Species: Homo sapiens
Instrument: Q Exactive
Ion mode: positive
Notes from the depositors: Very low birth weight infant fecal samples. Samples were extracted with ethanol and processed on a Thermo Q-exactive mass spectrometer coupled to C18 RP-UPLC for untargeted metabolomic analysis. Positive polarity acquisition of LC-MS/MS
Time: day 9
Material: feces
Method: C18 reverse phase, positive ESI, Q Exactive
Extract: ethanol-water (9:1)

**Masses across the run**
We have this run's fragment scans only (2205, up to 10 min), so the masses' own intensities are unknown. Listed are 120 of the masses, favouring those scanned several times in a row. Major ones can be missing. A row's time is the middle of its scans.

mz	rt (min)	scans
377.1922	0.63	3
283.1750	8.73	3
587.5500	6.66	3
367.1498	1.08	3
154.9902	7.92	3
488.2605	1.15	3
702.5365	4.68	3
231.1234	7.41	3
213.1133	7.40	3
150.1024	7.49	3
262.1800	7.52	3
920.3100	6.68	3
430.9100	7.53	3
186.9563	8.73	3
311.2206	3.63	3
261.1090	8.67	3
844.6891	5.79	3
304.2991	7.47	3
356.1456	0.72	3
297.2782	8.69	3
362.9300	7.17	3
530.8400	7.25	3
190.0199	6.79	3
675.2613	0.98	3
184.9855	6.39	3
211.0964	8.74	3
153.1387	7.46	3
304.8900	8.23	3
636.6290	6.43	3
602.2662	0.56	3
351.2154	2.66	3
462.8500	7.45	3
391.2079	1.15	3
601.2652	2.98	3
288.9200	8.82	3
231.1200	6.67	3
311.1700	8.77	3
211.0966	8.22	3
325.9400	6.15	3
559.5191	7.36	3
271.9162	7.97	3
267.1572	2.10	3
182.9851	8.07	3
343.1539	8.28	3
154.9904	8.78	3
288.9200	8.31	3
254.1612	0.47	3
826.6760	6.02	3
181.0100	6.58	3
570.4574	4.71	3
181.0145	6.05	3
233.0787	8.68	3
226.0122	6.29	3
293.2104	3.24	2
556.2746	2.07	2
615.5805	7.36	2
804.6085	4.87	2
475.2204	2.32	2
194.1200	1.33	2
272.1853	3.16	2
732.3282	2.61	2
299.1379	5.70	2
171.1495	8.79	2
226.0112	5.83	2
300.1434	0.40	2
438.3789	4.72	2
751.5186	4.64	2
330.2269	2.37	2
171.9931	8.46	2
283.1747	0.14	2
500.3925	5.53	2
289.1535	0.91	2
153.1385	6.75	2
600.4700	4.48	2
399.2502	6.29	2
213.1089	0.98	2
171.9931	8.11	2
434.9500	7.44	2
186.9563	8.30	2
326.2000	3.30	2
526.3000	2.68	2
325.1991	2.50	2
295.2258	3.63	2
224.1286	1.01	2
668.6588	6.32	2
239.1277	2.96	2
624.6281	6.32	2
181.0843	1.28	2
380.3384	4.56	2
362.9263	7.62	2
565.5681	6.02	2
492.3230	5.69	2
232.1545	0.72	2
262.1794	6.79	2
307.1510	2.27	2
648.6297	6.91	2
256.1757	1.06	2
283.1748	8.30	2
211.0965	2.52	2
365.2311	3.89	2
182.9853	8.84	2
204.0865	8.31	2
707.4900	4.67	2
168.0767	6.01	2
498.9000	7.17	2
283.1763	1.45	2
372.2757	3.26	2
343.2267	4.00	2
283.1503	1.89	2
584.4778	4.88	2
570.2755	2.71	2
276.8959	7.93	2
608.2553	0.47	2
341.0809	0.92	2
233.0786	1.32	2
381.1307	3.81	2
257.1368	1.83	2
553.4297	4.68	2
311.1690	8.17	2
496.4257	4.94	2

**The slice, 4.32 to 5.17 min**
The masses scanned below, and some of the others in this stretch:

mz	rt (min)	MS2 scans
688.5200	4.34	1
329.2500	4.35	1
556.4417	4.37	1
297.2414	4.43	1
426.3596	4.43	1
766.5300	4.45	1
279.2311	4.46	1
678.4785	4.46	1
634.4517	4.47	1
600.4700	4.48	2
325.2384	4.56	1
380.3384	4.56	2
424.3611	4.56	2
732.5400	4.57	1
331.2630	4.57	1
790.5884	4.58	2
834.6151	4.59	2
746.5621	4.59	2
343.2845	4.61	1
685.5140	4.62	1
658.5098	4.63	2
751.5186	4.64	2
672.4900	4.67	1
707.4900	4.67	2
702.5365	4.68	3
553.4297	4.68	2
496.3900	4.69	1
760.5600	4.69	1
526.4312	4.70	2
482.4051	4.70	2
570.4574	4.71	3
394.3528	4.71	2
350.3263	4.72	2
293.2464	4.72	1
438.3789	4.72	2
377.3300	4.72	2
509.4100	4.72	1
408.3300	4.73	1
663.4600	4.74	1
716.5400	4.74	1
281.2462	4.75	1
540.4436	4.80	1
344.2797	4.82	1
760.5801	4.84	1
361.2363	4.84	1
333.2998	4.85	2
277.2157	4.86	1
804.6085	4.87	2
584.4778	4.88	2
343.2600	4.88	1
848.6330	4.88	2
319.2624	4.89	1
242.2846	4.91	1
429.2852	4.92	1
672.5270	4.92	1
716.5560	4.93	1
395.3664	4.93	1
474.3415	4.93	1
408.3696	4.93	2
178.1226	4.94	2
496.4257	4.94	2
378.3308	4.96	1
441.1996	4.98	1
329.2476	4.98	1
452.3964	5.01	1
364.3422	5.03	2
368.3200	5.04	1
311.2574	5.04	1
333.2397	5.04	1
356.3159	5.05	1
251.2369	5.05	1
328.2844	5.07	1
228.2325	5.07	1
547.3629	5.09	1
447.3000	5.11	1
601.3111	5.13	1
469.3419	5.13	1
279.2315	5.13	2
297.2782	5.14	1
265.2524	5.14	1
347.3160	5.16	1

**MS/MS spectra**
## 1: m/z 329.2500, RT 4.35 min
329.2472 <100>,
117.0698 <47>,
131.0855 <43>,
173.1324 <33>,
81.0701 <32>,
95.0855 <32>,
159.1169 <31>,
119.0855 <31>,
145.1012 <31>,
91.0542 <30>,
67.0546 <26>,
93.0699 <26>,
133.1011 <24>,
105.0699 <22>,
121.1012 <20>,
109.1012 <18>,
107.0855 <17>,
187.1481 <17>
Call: Ion formula C22H33O2+; adduct and structure open.
Annotated peaks: 329.2472 C22H33O2+ (precursor); 187.1481 C14H19+; 173.1324 C13H17+; 159.1169 C12H15+; 145.1012 C11H13+; 133.1011 C10H13+; 131.0855 C10H11+; 121.1012 C9H13+; 119.0855 C9H11+; 117.0698 C9H9+; 109.1012 C8H13+; 107.0855 C8H11+; 105.0699 C8H9+; 95.0855 C7H11+; 93.0699 C7H9+; 91.0542 C7H7+; 81.0701 C6H9+; 67.0546 C5H7+

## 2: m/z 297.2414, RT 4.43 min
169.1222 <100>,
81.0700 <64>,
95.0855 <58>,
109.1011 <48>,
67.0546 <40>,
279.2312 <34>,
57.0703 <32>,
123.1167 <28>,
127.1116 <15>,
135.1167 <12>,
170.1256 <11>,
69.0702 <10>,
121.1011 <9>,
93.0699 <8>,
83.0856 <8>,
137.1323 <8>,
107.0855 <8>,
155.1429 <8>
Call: Ion formula C18H33O3+; adduct and structure open.
Annotated peaks: 279.2312 C18H31O2+; 169.1222 C10H17O2+; 155.1429 C10H19O+; 137.1323 C10H17+; 135.1167 C10H15+; 127.1116 C8H15O+; 123.1167 C9H15+; 121.1011 C9H13+; 109.1011 C8H13+; 107.0855 C8H11+; 95.0855 C7H11+; 93.0699 C7H9+; 83.0856 C6H11+; 81.0700 C6H9+; 69.0702 C5H9+; 67.0546 C5H7+; 57.0703 C4H9+

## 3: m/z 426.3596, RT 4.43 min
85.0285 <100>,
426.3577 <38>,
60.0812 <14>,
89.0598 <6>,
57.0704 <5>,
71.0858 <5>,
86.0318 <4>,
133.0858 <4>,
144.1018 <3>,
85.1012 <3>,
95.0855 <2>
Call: Ion formula C25H48NO4+; adduct and structure open.
Annotated peaks: 426.3577 C25H48NO4+ (precursor); 85.0285 C4H5O2+; 71.0858 C5H11+; 60.0812 C3H10N+; 57.0704 C4H9+

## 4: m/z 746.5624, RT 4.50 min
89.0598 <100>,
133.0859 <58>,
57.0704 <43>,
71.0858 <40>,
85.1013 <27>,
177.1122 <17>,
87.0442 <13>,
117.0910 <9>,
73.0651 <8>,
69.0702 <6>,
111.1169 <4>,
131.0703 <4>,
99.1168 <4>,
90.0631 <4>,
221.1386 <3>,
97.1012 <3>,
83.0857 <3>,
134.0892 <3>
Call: Ion C37H80NO13+, likely [M+NH4]+ of C37H76O13; structure open.
Annotated peaks: 177.1122 C8H17O4+; 133.0859 C6H13O3+; 117.0910 C6H13O2+; 111.1169 C8H15+; 89.0598 C4H9O2+; 87.0442 C4H7O2+; 85.1013 C6H13+; 73.0651 C4H9O+; 71.0858 C5H11+; 69.0702 C5H9+; 57.0704 C4H9+

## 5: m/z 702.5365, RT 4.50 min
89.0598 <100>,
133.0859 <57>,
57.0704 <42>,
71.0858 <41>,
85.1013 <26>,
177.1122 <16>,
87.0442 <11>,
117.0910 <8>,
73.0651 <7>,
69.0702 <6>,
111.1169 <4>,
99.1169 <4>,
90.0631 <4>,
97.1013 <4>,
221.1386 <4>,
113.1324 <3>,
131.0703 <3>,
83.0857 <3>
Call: Ion C35H76NO12+, likely [M+NH4]+ of C35H72O12; structure open.
Annotated peaks: 177.1122 C8H17O4+; 133.0859 C6H13O3+; 117.0910 C6H13O2+; 111.1169 C8H15+; 99.1169 C7H15+; 89.0598 C4H9O2+; 87.0442 C4H7O2+; 85.1013 C6H13+; 73.0651 C4H9O+; 71.0858 C5H11+; 69.0702 C5H9+; 57.0704 C4H9+

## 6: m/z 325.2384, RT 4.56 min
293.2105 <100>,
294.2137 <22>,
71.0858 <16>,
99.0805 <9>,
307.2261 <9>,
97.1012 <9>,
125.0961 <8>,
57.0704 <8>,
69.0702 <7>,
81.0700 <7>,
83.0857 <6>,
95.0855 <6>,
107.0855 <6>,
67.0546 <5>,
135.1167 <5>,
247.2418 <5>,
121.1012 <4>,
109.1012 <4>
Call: Tentatively the lipid FA 18:3;O2 methyl ester (C19H32O4, [M+H]+).
Annotated peaks: 307.2261 C19H31O3+; 293.2105 C18H29O3+; 247.2418 C18H31+; 135.1167 C10H15+; 125.0961 C8H13O+; 121.1012 C9H13+; 109.1012 C8H13+; 107.0855 C8H11+; 99.0805 C6H11O+; 97.1012 C7H13+; 95.0855 C7H11+; 83.0857 C6H11+; 81.0700 C6H9+; 71.0858 C5H11+; 69.0702 C5H9+; 67.0546 C5H7+; 57.0704 C4H9+

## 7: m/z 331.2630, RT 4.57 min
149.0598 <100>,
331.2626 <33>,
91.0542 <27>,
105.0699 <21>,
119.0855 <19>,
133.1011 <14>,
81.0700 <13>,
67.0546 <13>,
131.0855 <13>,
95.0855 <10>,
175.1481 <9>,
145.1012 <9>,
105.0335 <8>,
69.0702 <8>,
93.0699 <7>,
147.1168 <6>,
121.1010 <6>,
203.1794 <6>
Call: Ion C22H35O2+, likely [M+H]+ of C22H34O2; structure open.
Annotated peaks: 331.2626 C22H35O2+ (precursor); 203.1794 C15H23+; 175.1481 C13H19+; 149.0598 C9H9O2+; 147.1168 C11H15+; 145.1012 C11H13+; 133.1011 C10H13+; 131.0855 C10H11+; 121.1010 C9H13+; 119.0855 C9H11+; 105.0699 C8H9+; 105.0335 C7H5O+; 95.0855 C7H11+; 93.0699 C7H9+; 91.0542 C7H7+; 81.0700 C6H9+; 69.0702 C5H9+; 67.0546 C5H7+

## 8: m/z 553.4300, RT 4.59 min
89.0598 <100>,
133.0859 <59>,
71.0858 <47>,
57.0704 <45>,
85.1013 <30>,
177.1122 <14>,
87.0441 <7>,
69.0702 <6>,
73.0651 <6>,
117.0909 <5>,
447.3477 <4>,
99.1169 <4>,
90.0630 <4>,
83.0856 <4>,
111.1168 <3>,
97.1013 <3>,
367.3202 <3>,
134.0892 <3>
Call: Ion C29H61O9+, likely [M+H]+ of C29H60O9; structure open.
Annotated peaks: 177.1122 C8H17O4+; 133.0859 C6H13O3+; 117.0909 C6H13O2+; 99.1169 C7H15+; 89.0598 C4H9O2+; 87.0441 C4H7O2+; 85.1013 C6H13+; 73.0651 C4H9O+; 71.0858 C5H11+; 69.0702 C5H9+; 57.0704 C4H9+
Candidates for C29H60O9 [M+H]+, with the chance of each: CCCCCCCCCCCCCOCCOCCOCCOCCOCCOCCOCCOCCO 27%; CCCCCCC(C)CCCCCOCCOCCOCCOCCOCCOCCOCCOCCO (in silico) 3%; something else 70%

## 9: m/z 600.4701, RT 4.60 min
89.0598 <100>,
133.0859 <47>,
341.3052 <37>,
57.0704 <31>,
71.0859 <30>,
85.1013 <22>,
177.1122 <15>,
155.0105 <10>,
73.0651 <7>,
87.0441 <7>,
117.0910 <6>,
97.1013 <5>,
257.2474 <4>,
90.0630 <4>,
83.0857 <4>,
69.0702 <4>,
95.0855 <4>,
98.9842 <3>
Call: [M+NH4]+ of C30H62O10. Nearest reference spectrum Polidocanol, O(CCOCCCCCCCCCCCC)CCOCCOCCOCCOCCOCCOCCOCCO; the fit is partial, so an isomer is as likely. The spectrum does not place double bonds or branches.
Annotated peaks: 257.2474 C16H33O2+; 177.1122 C8H17O4+; 133.0859 C6H13O3+; 117.0910 C6H13O2+; 97.1013 C7H13+; 89.0598 C4H9O2+; 87.0441 C4H7O2+; 85.1013 C6H13+; 83.0857 C6H11+; 73.0651 C4H9O+; 71.0859 C5H11+; 69.0702 C5H9+; 57.0704 C4H9+

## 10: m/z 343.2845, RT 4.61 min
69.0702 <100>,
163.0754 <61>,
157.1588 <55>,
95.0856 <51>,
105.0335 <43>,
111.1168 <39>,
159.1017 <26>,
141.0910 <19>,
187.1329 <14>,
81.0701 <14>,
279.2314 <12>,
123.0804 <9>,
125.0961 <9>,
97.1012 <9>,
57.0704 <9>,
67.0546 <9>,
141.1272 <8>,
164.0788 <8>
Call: Tentative composition C20H39O4+.
Annotated peaks: 279.2314 C18H31O2+; 187.1329 C10H19O3+; 159.1017 C8H15O3+; 157.1588 C10H21O+; 141.1272 C9H17O+; 141.0910 C8H13O2+; 125.0961 C8H13O+; 123.0804 C8H11O+; 111.1168 C8H15+; 105.0335 C7H5O+; 97.1012 C7H13+; 95.0856 C7H11+; 81.0701 C6H9+; 69.0702 C5H9+; 67.0546 C5H7+; 57.0704 C4H9+

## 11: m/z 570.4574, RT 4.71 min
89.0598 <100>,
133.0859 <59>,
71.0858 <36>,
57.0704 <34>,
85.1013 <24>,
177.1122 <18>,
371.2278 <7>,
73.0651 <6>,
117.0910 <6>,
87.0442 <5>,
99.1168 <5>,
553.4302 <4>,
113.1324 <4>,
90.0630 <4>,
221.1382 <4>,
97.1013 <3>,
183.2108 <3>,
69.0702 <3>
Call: Elutes with scan 8, and the two masses fit one molecule, C29H60O9, as [M+H]+ there and [M+NH4]+ here. Tentatively CCCCCCCCCCCCCOCCOCCOCCOCCOCCOCCOCCOCCO or a related isomer (C29H60O9, [M+NH4]+). Likely class: Organooxygen compounds.
Annotated peaks: 553.4302 C29H61O9+; 371.2278 C16H35O9+; 177.1122 C8H17O4+; 133.0859 C6H13O3+; 117.0910 C6H13O2+; 113.1324 C8H17+; 99.1168 C7H15+; 89.0598 C4H9O2+; 87.0442 C4H7O2+; 85.1013 C6H13+; 73.0651 C4H9O+; 71.0858 C5H11+; 57.0704 C4H9+
Candidates for C29H60O9 [M+NH4]+, with the chance of each: CCCCCCCCCCCCCOCCOCCOCCOCCOCCOCCOCCOCCO 41%; CC(C)CCCCCCCCCCOCCOCCOCCOCCOCCOCCOCCOCCO 10%; something else 49%

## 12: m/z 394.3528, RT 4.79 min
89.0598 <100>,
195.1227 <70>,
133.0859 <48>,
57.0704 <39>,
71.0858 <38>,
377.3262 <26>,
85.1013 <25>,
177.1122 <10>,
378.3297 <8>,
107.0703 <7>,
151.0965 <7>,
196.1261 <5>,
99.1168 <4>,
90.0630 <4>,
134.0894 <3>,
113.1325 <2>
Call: Ion C21H48NO5+, likely [M+NH4]+ of C21H44O5; structure open. Likely class: Organooxygen compounds.
Annotated peaks: 377.3262 C21H45O5+; 195.1227 C8H19O5+; 151.0965 C6H15O4+; 107.0703 C4H11O3+; 85.1013 C6H13+; 71.0858 C5H11+; 57.0704 C4H9+

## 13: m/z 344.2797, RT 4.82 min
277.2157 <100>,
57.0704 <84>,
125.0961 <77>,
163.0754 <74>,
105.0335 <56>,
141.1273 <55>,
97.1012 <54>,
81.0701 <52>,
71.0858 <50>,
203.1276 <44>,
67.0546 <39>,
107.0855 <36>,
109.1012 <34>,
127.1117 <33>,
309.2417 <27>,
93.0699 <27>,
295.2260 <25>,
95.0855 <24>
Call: Ion C19H38NO4+, likely [M+NH4]+ of C19H34O4; structure open.
Annotated peaks: 309.2417 C19H33O3+; 295.2260 C18H31O3+; 277.2157 C18H29O2+; 203.1276 C10H19O4+; 163.0754 C10H11O2+; 141.1273 C9H17O+; 127.1117 C8H15O+; 125.0961 C8H13O+; 109.1012 C8H13+; 107.0855 C8H11+; 105.0335 C7H5O+; 97.1012 C7H13+; 95.0855 C7H11+; 93.0699 C7H9+; 81.0701 C6H9+; 71.0858 C5H11+; 67.0546 C5H7+; 57.0704 C4H9+

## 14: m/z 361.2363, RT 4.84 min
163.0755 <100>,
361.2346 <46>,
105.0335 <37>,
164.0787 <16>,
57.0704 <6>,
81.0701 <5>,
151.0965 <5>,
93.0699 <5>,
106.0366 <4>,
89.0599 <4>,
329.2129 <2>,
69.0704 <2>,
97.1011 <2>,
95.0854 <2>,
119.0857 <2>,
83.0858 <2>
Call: Tentative composition C20H34NaO4+.
Annotated peaks: 361.2346 C20H34NaO4+ (precursor); 163.0755 C10H11O2+; 151.0965 C6H15O4+; 105.0335 C7H5O+; 93.0699 C7H9+; 81.0701 C6H9+; 57.0704 C4H9+

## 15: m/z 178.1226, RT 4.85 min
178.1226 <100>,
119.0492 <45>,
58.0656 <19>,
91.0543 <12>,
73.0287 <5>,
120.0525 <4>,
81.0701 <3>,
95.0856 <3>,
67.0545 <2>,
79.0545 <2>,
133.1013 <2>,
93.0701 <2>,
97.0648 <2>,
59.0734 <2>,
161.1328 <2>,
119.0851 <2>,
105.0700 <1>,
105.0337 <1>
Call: Ion formula C11H16NO+; adduct and structure open.
Annotated peaks: 178.1226 C11H16NO+ (precursor); 133.1013 C10H13+; 119.0492 C8H7O+; 95.0856 C7H11+; 91.0543 C7H7+; 81.0701 C6H9+; 79.0545 C6H7+; 67.0545 C5H7+; 58.0656 C3H8N+
Candidates for C11H16NO [M]+, with the chance of each: (2-formylphenyl)methyl-trimethylazanium, C[N+](C)(C)Cc1ccccc1C=O 16%; trimethyl(phenacyl)azanium, C[N+](C)(C)CC(=O)c1ccccc1 9%; (3-formylphenyl)methyl-trimethylazanium, C[N+](C)(C)Cc1cccc(C=O)c1 6%; something else 69%

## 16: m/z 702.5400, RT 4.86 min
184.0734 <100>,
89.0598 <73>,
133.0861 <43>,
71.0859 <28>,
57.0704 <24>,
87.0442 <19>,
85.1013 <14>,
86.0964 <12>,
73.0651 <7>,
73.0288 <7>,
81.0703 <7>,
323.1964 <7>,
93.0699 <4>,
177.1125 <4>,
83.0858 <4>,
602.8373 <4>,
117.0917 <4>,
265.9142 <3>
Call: Level 4: C39H77NO7P+.
Annotated peaks: 323.1964 C15H32O5P+; 184.0734 C5H15NO4P+; 93.0699 C7H9+; 87.0442 C4H7O2+; 86.0964 C5H12N+; 85.1013 C6H13+; 83.0858 C6H11+; 81.0703 C6H9+; 73.0651 C4H9O+; 73.0288 C3H5O2+; 71.0859 C5H11+; 57.0704 C4H9+

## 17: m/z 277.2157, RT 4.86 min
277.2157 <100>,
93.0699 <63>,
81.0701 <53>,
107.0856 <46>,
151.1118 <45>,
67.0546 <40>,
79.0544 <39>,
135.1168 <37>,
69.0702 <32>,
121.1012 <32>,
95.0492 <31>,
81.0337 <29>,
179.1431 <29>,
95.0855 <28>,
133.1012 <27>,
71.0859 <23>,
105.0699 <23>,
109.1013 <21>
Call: Ion formula C18H29O2+; adduct and structure open. May be an in-source fragment.
Annotated peaks: 277.2157 C18H29O2+ (precursor); 179.1431 C12H19O+; 151.1118 C10H15O+; 135.1168 C10H15+; 133.1012 C10H13+; 121.1012 C9H13+; 109.1013 C8H13+; 107.0856 C8H11+; 105.0699 C8H9+; 95.0855 C7H11+; 95.0492 C6H7O+; 93.0699 C7H9+; 81.0701 C6H9+; 81.0337 C5H5O+; 79.0544 C6H7+; 71.0859 C5H11+; 69.0702 C5H9+; 67.0546 C5H7+

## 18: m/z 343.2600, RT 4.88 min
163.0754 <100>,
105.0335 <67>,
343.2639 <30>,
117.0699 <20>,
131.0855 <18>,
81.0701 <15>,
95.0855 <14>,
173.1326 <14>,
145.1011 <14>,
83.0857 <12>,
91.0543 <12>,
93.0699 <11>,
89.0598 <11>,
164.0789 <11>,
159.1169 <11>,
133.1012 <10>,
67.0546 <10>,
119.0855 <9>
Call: Tentative composition C18H35N2O4+. This spectrum alone may not be enough to confirm it.
Annotated peaks: 173.1326 C13H17+; 163.0754 C10H11O2+; 159.1169 C12H15+; 145.1011 C11H13+; 133.1012 C10H13+; 131.0855 C10H11+; 119.0855 C9H11+; 117.0699 C9H9+; 105.0335 C7H5O+; 95.0855 C7H11+; 93.0699 C7H9+; 91.0543 C7H7+; 83.0857 C6H11+; 81.0701 C6H9+; 67.0546 C5H7+

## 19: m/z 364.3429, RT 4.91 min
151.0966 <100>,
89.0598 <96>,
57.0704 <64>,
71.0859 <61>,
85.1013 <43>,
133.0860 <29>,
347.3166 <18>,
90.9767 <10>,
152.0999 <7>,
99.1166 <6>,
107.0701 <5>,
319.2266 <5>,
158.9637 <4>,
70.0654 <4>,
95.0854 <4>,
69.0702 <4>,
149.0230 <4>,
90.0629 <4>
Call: Ion C20H46NO4+, likely [M+NH4]+ of C20H42O4; structure open.
Annotated peaks: 347.3166 C20H43O4+; 151.0966 C6H15O4+; 107.0701 C4H11O3+; 99.1166 C7H15+; 95.0854 C7H11+; 85.1013 C6H13+; 71.0859 C5H11+; 69.0702 C5H9+; 57.0704 C4H9+
Candidates for C20H42O4 [M+NH4]+, with the chance of each: 2-[2-(2-tetradecoxyethoxy)ethoxy]ethanol, CCCCCCCCCCCCCCOCCOCCOCCO 44%; something else 56%

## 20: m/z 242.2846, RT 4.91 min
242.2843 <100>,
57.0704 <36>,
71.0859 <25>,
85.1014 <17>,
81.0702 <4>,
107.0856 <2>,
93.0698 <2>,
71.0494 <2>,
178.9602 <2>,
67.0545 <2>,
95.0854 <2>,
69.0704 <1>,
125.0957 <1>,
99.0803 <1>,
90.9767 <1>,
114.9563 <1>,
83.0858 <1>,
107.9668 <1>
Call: Ion formula C16H36N+; adduct and structure open. Likely class: Organonitrogen compounds.
Annotated peaks: 242.2843 C16H36N+ (precursor); 85.1014 C6H13+; 71.0859 C5H11+; 69.0704 C5H9+; 57.0704 C4H9+

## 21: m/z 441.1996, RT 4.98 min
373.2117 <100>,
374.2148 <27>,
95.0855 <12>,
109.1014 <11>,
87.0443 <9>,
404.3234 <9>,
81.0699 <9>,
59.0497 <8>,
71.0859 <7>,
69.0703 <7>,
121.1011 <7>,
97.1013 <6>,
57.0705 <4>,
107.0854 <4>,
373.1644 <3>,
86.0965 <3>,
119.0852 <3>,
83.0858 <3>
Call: Fragments with one fitting formula: 121.1011 C9H13+, 109.1014 C8H13+, 97.1013 C7H13+, 95.0855 C7H11+, 87.0443 C4H7O2+, 81.0699 C6H9+, 71.0859 C5H11+, 69.0703 C5H9+, 59.0497 C3H7O+. No confident formula. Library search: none.

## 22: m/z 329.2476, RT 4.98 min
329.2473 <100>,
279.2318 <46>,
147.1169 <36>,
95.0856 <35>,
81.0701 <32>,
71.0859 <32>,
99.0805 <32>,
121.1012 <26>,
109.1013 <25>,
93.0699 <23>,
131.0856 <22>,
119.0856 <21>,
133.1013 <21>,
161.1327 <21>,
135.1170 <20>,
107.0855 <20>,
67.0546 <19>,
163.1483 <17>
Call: Ion formula C22H33O2+; adduct and structure open.
Annotated peaks: 329.2473 C22H33O2+ (precursor); 279.2318 C18H31O2+; 163.1483 C12H19+; 161.1327 C12H17+; 147.1169 C11H15+; 135.1170 C10H15+; 133.1013 C10H13+; 131.0856 C10H11+; 121.1012 C9H13+; 119.0856 C9H11+; 109.1013 C8H13+; 107.0855 C8H11+; 99.0805 C6H11O+; 95.0856 C7H11+; 93.0699 C7H9+; 81.0701 C6H9+; 71.0859 C5H11+; 67.0546 C5H7+

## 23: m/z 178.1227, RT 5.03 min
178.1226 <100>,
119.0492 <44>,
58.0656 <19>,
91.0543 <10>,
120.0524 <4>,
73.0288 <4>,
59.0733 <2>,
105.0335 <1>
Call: Ion formula C11H16NO+; adduct and structure open. Likely class: Benzene and substituted derivatives.
Annotated peaks: 178.1226 C11H16NO+ (precursor); 119.0492 C8H7O+; 91.0543 C7H7+; 58.0656 C3H8N+
Candidates for C11H16NO [M]+, with the chance of each: (3-formylphenyl)methyl-trimethylazanium, C[N+](C)(C)Cc1cccc(C=O)c1 34%; (2-formylphenyl)methyl-trimethylazanium, C[N+](C)(C)Cc1ccccc1C=O 27%; trimethyl(phenacyl)azanium, C[N+](C)(C)CC(=O)c1ccccc1 16%; (4-formylphenyl)methyl-trimethylazanium, C[N+](C)(C)Cc1ccc(C=O)cc1 4%; something else 19%

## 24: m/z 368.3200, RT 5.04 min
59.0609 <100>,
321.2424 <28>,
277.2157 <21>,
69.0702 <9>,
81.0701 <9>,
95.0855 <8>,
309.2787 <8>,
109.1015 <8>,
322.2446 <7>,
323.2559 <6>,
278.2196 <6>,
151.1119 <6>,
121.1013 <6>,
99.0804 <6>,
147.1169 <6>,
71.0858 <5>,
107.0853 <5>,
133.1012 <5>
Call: Fragments with one fitting formula: 147.1169 C11H15+, 121.1013 C9H13+, 109.1015 C8H13+, 107.0853 C8H11+, 95.0855 C7H11+, 81.0701 C6H9+, 71.0858 C5H11+, 69.0702 C5H9+, 59.0609 C2H7N2+. No confident formula. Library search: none.

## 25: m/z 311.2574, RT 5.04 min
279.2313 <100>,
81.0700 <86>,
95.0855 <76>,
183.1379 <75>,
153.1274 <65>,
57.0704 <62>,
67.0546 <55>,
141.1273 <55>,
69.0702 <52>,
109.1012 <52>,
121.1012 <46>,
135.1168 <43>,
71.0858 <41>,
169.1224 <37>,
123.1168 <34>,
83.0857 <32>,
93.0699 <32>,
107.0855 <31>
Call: Ion formula C19H35O3+; adduct and structure open.
Annotated peaks: 279.2313 C18H31O2+; 183.1379 C11H19O2+; 169.1224 C10H17O2+; 153.1274 C10H17O+; 141.1273 C9H17O+; 135.1168 C10H15+; 123.1168 C9H15+; 121.1012 C9H13+; 109.1012 C8H13+; 107.0855 C8H11+; 95.0855 C7H11+; 93.0699 C7H9+; 83.0857 C6H11+; 81.0700 C6H9+; 71.0858 C5H11+; 69.0702 C5H9+; 67.0546 C5H7+; 57.0704 C4H9+

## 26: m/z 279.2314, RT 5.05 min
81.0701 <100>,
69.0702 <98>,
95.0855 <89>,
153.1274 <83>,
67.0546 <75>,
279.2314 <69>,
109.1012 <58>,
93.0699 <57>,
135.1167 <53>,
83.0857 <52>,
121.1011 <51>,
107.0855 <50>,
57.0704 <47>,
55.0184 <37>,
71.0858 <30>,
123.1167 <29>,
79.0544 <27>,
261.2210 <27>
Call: Ion formula C18H31O2+; adduct and structure open.
Annotated peaks: 279.2314 C18H31O2+ (precursor); 261.2210 C18H29O+; 153.1274 C10H17O+; 135.1167 C10H15+; 123.1167 C9H15+; 121.1011 C9H13+; 109.1012 C8H13+; 107.0855 C8H11+; 95.0855 C7H11+; 93.0699 C7H9+; 83.0857 C6H11+; 81.0701 C6H9+; 79.0544 C6H7+; 71.0858 C5H11+; 69.0702 C5H9+; 67.0546 C5H7+; 57.0704 C4H9+; 55.0184 C3H3O+

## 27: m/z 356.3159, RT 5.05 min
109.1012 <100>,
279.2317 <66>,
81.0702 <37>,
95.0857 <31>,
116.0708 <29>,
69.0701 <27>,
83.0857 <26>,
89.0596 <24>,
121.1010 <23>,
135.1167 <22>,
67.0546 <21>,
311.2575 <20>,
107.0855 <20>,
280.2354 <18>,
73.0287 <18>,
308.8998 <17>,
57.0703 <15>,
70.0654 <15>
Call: Ion formula C21H42NO3+; adduct and structure open.
Annotated peaks: 311.2575 C19H35O3+; 279.2317 C18H31O2+; 135.1167 C10H15+; 121.1010 C9H13+; 116.0708 C5H10NO2+; 109.1012 C8H13+; 107.0855 C8H11+; 95.0857 C7H11+; 83.0857 C6H11+; 81.0702 C6H9+; 73.0287 C3H5O2+; 70.0654 C4H8N+; 69.0701 C5H9+; 67.0546 C5H7+; 57.0703 C4H9+

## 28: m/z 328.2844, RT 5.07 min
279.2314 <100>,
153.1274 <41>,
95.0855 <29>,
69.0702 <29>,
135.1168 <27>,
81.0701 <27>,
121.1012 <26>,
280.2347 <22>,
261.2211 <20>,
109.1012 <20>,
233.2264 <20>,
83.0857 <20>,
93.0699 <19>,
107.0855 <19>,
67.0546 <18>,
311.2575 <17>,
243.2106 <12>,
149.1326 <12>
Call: Tentatively the lipid FA 18:2;O methyl ester (C19H34O3, [M+NH4]+).
Annotated peaks: 311.2575 C19H35O3+; 279.2314 C18H31O2+; 261.2211 C18H29O+; 243.2106 C18H27+; 233.2264 C17H29+; 153.1274 C10H17O+; 149.1326 C11H17+; 135.1168 C10H15+; 121.1012 C9H13+; 109.1012 C8H13+; 107.0855 C8H11+; 95.0855 C7H11+; 93.0699 C7H9+; 83.0857 C6H11+; 81.0701 C6H9+; 69.0702 C5H9+; 67.0546 C5H7+

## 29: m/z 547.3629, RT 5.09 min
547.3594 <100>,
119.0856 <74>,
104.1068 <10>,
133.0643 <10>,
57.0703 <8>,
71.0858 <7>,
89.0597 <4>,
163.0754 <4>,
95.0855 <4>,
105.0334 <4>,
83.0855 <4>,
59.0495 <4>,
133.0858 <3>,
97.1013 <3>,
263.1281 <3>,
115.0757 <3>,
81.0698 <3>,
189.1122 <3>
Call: Fragments with one fitting formula: 119.0856 C9H11+, 104.1068 C5H14NO+, 95.0855 C7H11+, 89.0597 C4H9O2+, 83.0855 C6H11+, 71.0858 C5H11+, 57.0703 C4H9+. No confident formula. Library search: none.

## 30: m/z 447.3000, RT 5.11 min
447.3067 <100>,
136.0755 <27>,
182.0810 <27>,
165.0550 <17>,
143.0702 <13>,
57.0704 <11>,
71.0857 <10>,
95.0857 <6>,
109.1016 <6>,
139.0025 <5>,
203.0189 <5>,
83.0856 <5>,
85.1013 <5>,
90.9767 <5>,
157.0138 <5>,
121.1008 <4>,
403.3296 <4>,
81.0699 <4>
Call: Fragments with one fitting formula: 121.1008 C9H13+, 109.1016 C8H13+, 95.0857 C7H11+, 85.1013 C6H13+, 83.0856 C6H11+, 81.0699 C6H9+, 71.0857 C5H11+, 57.0704 C4H9+. No confident formula. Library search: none.

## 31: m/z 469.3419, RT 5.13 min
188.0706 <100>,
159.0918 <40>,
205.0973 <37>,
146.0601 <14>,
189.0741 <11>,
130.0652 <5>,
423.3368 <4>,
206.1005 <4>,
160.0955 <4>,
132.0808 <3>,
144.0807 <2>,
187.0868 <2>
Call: Ion C29H45N2O3+, likely [M+H]+ of C29H44N2O3; structure open. Likely class: Carboxylic acids and derivatives.
Annotated peaks: 423.3368 C28H43N2O+; 205.0973 C11H13N2O2+; 188.0706 C11H10NO2+; 159.0918 C10H11N2+; 146.0601 C9H8NO+; 130.0652 C9H8N+

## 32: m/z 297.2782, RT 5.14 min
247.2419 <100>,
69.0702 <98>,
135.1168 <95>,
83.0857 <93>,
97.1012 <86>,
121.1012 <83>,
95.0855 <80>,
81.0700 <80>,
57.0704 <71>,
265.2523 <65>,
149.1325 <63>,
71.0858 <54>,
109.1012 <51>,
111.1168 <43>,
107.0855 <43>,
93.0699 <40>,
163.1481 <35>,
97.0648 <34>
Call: Ion formula C19H37O2+; adduct and structure open.
Annotated peaks: 265.2523 C18H33O+; 247.2419 C18H31+; 163.1481 C12H19+; 149.1325 C11H17+; 135.1168 C10H15+; 121.1012 C9H13+; 111.1168 C8H15+; 109.1012 C8H13+; 107.0855 C8H11+; 97.1012 C7H13+; 97.0648 C6H9O+; 95.0855 C7H11+; 93.0699 C7H9+; 83.0857 C6H11+; 81.0700 C6H9+; 71.0858 C5H11+; 69.0702 C5H9+; 57.0704 C4H9+

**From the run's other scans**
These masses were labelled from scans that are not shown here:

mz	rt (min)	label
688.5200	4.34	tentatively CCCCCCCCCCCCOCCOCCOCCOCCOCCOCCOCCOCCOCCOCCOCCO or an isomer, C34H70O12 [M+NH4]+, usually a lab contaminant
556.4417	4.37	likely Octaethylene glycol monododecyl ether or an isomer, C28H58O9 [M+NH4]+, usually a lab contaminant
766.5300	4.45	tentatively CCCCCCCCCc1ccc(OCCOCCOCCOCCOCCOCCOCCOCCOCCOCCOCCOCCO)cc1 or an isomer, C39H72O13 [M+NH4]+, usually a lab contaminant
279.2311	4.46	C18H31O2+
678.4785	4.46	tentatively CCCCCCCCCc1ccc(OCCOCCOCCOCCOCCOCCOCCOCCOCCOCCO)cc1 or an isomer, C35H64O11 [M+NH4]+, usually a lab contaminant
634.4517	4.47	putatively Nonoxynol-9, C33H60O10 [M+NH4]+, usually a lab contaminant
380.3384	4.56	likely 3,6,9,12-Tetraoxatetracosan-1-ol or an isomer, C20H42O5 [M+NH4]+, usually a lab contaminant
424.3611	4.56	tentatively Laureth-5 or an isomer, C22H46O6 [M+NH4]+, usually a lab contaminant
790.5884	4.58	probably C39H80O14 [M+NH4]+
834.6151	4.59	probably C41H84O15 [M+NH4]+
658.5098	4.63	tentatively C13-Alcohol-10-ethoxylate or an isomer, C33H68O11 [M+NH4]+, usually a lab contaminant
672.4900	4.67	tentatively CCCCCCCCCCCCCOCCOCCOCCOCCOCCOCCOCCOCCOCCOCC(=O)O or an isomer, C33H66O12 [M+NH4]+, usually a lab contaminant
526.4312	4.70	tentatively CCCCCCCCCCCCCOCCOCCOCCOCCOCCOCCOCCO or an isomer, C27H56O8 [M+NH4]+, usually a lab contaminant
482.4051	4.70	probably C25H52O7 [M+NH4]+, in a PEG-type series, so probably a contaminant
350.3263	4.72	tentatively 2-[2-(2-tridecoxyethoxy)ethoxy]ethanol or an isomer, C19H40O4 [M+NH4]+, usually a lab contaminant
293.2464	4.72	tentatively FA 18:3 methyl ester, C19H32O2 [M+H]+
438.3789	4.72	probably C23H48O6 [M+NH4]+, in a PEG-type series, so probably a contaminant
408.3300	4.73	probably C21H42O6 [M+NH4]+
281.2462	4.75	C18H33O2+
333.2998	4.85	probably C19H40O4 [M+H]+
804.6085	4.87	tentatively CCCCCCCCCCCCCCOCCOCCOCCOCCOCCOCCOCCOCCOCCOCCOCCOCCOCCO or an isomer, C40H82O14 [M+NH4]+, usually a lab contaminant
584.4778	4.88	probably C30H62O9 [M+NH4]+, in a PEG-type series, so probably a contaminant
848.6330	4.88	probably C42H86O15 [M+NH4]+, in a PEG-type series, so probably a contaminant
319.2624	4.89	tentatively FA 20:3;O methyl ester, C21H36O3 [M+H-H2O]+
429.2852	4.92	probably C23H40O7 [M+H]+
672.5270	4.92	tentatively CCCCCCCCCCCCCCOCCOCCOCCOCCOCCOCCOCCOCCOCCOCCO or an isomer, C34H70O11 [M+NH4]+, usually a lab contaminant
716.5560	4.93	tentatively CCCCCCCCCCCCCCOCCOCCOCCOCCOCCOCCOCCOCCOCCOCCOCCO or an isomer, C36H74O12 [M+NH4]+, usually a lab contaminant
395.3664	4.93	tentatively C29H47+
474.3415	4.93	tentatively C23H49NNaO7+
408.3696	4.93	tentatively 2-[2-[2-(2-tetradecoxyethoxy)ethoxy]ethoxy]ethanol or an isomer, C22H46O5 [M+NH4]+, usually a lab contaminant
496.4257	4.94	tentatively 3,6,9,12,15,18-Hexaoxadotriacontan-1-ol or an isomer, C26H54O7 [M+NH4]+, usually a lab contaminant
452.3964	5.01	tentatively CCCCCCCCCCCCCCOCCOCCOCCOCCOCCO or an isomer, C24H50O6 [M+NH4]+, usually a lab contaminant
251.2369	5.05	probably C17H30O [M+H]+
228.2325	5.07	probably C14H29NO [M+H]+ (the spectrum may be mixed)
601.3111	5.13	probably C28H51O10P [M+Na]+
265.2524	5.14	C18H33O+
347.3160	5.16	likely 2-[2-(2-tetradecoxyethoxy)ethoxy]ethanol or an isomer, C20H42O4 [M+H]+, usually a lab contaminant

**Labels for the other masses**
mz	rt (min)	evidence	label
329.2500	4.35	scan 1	C22H33O2+
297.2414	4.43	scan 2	C18H33O3+
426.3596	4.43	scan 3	C25H48NO4+
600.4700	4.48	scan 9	tentatively Polidocanol or an isomer, C30H62O10 [M+NH4]+, usually a lab contaminant
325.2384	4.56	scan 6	tentatively FA 18:3;O2 methyl ester, C19H32O4 [M+H]+
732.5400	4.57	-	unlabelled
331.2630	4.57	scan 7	probably C22H34O2 [M+H]+
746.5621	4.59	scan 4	probably C37H76O13 [M+NH4]+
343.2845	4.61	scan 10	tentatively C20H39O4+
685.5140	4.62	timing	probably [M+H]+ of the molecule that gives 702.5365 (C35H72O12)
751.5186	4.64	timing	probably [M+Na]+ of the molecule that gives 746.5621 (C37H76O13)
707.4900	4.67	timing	probably [M+Na]+ of the molecule that gives 702.5365 (C35H72O12)
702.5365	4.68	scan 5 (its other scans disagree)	probably C35H72O12 [M+NH4]+
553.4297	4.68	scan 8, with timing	probably [M+H]+ of the molecule that gives 570.4574 (tentatively CCCCCCCCCCCCCOCCOCCOCCOCCOCCOCCOCCOCCO or an isomer), usually a lab contaminant
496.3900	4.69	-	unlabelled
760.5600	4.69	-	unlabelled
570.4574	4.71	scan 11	tentatively CCCCCCCCCCCCCOCCOCCOCCOCCOCCOCCOCCOCCO or an isomer, C29H60O9 [M+NH4]+, usually a lab contaminant
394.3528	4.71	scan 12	probably C21H44O5 [M+NH4]+, in a PEG-type series, so probably a contaminant
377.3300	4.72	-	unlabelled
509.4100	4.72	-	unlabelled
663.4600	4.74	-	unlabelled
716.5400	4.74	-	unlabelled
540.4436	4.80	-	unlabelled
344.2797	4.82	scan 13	probably C19H34O4 [M+NH4]+
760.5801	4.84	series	likely an ethoxylated polymer, one of a series 44.026 Da apart in neutral mass
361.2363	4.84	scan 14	tentatively C20H34NaO4+
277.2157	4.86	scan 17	C18H29O2+
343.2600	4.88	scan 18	tentatively C18H35N2O4+
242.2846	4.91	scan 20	C16H36N+
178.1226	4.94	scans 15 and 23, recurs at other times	C11H16NO+ (perhaps background, or a peak's tail)
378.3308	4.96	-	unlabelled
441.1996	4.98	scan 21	unlabelled
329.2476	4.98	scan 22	C22H33O2+
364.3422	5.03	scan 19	probably C20H42O4 [M+NH4]+, in a PEG-type series, so probably a contaminant
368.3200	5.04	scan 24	unlabelled
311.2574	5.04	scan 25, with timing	probably [M+H]+ of the molecule that gives 328.2844 (tentatively FA 18:2;O methyl ester)
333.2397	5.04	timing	probably [M+Na]+ of the molecule that gives 328.2844 (tentatively FA 18:2;O methyl ester)
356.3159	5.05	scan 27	C21H42NO3+
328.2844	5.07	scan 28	tentatively FA 18:2;O methyl ester, C19H34O3 [M+NH4]+
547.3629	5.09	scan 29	unlabelled
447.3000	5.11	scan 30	unlabelled
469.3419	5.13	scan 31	probably C29H44N2O3 [M+H]+
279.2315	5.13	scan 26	C18H31O2+
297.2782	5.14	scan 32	C19H37O2+

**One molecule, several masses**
- At 4.59 min, 2 masses probably come from one molecule, C37H76O13: 746.5621 [M+NH4]+ and 751.5186 [M+Na]+.
- At 4.68 min, 3 masses probably come from one molecule, C35H72O12: 702.5365 [M+NH4]+, 685.5140 [M+H]+ and 707.4900 [M+Na]+.
- At 4.71 min, 2 masses probably come from one molecule, tentatively CCCCCCCCCCCCCOCCOCCOCCOCCOCCOCCOCCOCCO or an isomer (C29H60O9), usually a lab contaminant: 570.4574 [M+NH4]+ and 553.4297 [M+H]+.
- At 5.07 min, 3 masses probably come from one molecule, tentatively FA 18:2;O methyl ester (C19H34O3): 328.2844 [M+NH4]+, 311.2574 [M+H]+ and 333.2397 [M+Na]+.